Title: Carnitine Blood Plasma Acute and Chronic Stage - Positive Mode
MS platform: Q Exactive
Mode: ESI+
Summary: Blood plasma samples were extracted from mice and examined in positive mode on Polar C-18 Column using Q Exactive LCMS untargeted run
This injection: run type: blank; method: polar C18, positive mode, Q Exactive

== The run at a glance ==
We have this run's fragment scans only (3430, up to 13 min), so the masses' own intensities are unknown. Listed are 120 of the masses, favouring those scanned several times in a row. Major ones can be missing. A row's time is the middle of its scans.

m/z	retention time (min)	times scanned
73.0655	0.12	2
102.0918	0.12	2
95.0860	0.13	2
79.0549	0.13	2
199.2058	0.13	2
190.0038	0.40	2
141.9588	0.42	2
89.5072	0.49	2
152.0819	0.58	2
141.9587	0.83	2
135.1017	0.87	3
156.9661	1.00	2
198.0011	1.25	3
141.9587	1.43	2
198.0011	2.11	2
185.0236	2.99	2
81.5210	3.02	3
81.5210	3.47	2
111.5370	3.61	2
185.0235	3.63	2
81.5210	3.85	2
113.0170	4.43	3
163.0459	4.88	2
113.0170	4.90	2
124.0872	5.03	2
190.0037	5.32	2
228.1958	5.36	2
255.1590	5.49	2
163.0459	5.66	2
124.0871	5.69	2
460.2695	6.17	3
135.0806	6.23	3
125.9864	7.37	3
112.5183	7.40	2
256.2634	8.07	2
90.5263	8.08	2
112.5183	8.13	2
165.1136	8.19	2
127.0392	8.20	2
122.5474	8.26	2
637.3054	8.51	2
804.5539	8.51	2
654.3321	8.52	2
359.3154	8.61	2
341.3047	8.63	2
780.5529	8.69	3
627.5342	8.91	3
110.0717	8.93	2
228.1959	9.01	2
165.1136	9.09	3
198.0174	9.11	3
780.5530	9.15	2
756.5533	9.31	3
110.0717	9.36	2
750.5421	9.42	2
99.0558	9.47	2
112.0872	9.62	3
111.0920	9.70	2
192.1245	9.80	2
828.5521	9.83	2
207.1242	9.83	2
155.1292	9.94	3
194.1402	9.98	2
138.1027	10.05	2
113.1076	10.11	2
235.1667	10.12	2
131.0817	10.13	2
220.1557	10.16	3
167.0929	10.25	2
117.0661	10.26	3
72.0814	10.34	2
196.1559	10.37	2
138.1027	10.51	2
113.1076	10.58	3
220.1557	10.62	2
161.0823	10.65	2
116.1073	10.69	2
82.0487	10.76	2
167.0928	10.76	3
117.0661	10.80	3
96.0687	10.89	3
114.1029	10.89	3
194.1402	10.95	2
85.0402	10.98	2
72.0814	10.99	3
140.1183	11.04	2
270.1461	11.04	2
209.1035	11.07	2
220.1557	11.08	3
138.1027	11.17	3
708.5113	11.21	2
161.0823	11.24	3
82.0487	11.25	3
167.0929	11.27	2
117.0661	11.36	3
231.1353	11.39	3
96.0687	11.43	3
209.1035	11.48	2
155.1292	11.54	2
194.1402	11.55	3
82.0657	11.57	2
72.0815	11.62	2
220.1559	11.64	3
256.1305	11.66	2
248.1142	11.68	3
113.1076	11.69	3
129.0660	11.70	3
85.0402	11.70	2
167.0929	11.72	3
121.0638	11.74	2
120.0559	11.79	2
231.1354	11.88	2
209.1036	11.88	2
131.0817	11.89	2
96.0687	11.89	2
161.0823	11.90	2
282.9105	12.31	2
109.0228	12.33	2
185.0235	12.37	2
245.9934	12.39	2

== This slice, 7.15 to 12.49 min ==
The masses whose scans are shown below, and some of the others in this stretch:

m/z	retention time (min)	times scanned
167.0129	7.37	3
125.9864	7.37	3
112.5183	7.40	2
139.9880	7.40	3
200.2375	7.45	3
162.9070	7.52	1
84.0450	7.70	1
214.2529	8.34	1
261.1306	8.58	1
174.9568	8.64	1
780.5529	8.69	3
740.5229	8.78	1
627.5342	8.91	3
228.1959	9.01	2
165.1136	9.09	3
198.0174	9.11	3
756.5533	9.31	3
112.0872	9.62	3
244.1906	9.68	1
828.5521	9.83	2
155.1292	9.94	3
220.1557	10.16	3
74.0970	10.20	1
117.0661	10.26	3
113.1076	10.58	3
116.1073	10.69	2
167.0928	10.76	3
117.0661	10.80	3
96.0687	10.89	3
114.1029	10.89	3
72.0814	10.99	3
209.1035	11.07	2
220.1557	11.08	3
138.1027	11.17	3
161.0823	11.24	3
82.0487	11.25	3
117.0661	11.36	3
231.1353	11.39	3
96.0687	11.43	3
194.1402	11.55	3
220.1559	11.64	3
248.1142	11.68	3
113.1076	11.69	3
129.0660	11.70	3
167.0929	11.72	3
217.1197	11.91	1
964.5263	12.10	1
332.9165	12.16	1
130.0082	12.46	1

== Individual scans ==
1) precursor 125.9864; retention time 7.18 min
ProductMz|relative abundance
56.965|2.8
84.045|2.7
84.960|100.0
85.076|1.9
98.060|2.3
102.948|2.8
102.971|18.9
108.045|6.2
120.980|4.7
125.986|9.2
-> Probably not a sample metabolite as such: calcium adduct ion, CaC3H4NO2+. Confidence 0.65.

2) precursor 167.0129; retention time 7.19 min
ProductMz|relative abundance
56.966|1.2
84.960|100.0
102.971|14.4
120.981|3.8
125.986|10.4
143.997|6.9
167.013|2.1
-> Probably not a sample metabolite as such: calcium adduct ion, CaC5H7N2O2+. Confidence 0.89.

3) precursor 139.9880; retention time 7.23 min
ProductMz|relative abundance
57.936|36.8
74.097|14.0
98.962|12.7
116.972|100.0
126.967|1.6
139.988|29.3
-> Reads as inorganic or metal-containing ion. Confidence 0.80.

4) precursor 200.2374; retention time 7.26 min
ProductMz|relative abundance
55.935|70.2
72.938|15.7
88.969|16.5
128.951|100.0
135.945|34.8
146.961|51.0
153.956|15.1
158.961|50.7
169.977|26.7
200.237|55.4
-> Ion formula probably C13H30N+. The call may need more than this one scan. Some main peaks are unassigned, so the spectrum may be mixed.

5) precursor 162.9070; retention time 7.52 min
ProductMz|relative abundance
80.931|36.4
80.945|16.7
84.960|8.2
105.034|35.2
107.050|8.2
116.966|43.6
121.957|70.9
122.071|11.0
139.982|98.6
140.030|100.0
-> Unknown.

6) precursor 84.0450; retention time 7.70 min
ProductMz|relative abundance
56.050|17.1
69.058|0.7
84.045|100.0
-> Ion C4H6NO+, likely [M+H]+ of C4H5NO; structure open. Confidence 0.80.
Peak formulas, by exact mass: 84.045 precursor; 56.050 C3H6N+ loss of CO

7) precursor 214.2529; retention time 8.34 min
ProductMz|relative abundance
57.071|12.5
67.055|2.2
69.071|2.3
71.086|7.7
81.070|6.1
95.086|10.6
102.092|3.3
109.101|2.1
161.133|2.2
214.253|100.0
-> Ion formula C14H32N+; adduct and structure open.

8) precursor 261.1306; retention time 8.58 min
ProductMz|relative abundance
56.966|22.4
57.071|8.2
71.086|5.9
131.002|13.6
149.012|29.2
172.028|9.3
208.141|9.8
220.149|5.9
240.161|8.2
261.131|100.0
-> Ion formula C10H22NaO6+; adduct and structure open. This ion alone may not settle the call.

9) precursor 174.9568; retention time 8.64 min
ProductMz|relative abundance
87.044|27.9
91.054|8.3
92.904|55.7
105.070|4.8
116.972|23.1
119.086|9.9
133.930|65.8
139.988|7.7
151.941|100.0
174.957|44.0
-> Reads as inorganic or metal-containing ion. Confidence 0.80.

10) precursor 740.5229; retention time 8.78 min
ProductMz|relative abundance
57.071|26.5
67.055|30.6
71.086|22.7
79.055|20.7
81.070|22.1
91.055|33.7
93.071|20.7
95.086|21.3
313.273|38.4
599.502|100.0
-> Ion formula C41H75NO8P+; adduct and structure open. Confidence 1.00. Class: Glycerophospholipids.
Peak formulas, by exact mass: 313.273 C19H37O3+; 95.086 C7H11+; 93.071 C7H9+; 91.055 C7H7+; 81.070 C6H9+; 79.055 C6H7+; 71.086 C5H11+; 67.055 C5H7+; 57.071 C4H9+

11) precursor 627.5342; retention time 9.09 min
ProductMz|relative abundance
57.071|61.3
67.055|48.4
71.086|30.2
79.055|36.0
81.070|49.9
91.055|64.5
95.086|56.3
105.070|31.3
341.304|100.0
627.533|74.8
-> Ion formula probably C41H71O4+. Confidence 0.51.
Peak formulas, by exact mass: 627.533 precursor; 341.304 C21H41O3+; 105.070 C8H9+; 95.086 C7H11+; 91.055 C7H7+; 81.070 C6H9+; 79.055 C6H7+; 71.086 C5H11+; 67.055 C5H7+; 57.071 C4H9+

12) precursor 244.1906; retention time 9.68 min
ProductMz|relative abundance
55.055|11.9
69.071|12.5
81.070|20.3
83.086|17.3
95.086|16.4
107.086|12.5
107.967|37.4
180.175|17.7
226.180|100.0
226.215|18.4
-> Ion C13H26NO3+, likely [M+H]+ of C13H25NO3; structure open. Confidence 0.84.
Peak formulas, by exact mass: 226.180 C13H24NO2+ loss of H2O; 180.175 C12H22N+ loss of CH2O2 + H2O; 107.086 C8H11+; 95.086 C7H11+ loss of C6H15NO3; 83.086 C6H11+ loss of C7H15NO3; 81.070 C6H9+ loss of C7H17NO3; 69.071 C5H9+ loss of C8H17NO3; 55.055 C4H7+ loss of C9H19NO3
Possible structures for C13H25NO3 [M+H]+ (probability): CN(C)C(=O)CCCCCCCCCC(=O)O (in silico) (9%); N-Undecanoylglycine, CCCCCCCCCCC(=O)NCC(=O)O (4%); 12-formamidododecanoic acid, O=CNCCCCCCCCCCCC(=O)O (4%); 12-(methylamino)-12-oxododecanoic acid, CNC(=O)CCCCCCCCCCC(=O)O (3%); something else (80%)

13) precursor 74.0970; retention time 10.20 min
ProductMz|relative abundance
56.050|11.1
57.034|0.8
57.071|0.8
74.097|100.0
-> Ion formula probably C4H12N+.

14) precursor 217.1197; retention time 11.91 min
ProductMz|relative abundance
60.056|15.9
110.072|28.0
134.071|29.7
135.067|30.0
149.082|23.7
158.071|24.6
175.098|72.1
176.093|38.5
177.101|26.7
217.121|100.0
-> Ion formula probably C10H13N6+. Confidence 0.74.
Peak formulas, by exact mass: 217.121 precursor; 177.101 C8H11N5+•; 176.093 C8H10N5+ loss of C2H3N; 175.098 C9H11N4+ loss of CH2N2; 158.071 C9H8N3+ loss of CH5N3; 149.082 C7H9N4+ loss of C3H4N2; 135.067 C6H7N4+ loss of C4H6N2; 134.071 C7H8N3+ loss of C3H5N3; 110.072 C5H8N3+ loss of C5H5N3

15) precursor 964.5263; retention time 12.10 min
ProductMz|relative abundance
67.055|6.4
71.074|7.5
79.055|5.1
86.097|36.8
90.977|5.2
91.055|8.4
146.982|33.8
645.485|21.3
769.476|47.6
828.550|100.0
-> Small ions: 91.055 C7H7+, 86.097 C5H12N+, 79.055 C6H7+, 67.055 C5H7+. Possible markers: 86.097 (leucine or isoleucine immonium).

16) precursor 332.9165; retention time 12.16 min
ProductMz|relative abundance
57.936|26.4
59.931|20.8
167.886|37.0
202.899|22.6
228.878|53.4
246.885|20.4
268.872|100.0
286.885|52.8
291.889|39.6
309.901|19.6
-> Reads as inorganic or metal-containing ion. Confidence 0.80.

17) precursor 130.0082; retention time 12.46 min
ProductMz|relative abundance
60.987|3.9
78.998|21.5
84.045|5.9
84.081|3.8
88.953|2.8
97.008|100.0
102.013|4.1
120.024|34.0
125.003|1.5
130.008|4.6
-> Probably not a sample metabolite as such: aluminium adduct ion, AlC3H5NO3+. Confidence 0.52.

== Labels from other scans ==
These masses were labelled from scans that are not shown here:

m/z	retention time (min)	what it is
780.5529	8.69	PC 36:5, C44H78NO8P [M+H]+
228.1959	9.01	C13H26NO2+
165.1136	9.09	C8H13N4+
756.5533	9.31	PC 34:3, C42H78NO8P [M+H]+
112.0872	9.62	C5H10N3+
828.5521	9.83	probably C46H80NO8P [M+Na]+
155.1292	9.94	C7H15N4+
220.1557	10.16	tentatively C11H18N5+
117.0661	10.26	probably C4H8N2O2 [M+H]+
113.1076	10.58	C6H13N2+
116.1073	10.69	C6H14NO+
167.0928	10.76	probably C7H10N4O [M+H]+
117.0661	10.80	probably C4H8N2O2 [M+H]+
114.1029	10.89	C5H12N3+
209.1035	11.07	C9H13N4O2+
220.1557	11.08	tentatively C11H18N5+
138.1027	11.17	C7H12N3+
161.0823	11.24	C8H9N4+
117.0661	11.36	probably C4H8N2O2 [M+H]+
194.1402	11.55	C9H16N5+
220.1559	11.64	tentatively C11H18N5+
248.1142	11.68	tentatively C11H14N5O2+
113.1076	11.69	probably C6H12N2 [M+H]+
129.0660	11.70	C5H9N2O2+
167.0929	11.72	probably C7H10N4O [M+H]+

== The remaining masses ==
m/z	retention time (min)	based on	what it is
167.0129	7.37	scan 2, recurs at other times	probably a calcium adduct ion (perhaps background, or a peak's tail)
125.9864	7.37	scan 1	probably a calcium adduct ion
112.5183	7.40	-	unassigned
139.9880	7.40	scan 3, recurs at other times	probably an inorganic or metal-containing ion (perhaps background, or a peak's tail)
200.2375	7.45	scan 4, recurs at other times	tentatively C13H30N+ (the spectrum may be mixed) (perhaps background, or a peak's tail)
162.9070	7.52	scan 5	unassigned
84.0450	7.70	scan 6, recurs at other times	probably C4H5NO [M+H]+ (perhaps background, or a peak's tail)
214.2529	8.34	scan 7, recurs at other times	probably C14H32N+ (perhaps background, or a peak's tail)
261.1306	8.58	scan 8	probably C10H22NaO6+
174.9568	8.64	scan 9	probably an inorganic or metal-containing ion
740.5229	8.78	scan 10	C41H75NO8P+
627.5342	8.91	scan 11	tentatively C41H71O4+
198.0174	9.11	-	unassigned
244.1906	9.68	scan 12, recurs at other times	probably C13H25NO3 [M+H]+ (perhaps background, or a peak's tail)
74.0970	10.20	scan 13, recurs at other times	tentatively C4H12N+ (perhaps background, or a peak's tail)
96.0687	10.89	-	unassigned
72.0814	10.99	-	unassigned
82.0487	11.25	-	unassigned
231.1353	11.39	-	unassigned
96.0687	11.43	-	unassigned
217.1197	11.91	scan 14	tentatively C10H13N6+
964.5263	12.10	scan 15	unassigned
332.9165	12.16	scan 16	probably an inorganic or metal-containing ion
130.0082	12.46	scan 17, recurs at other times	probably an aluminium adduct ion (perhaps background, or a peak's tail)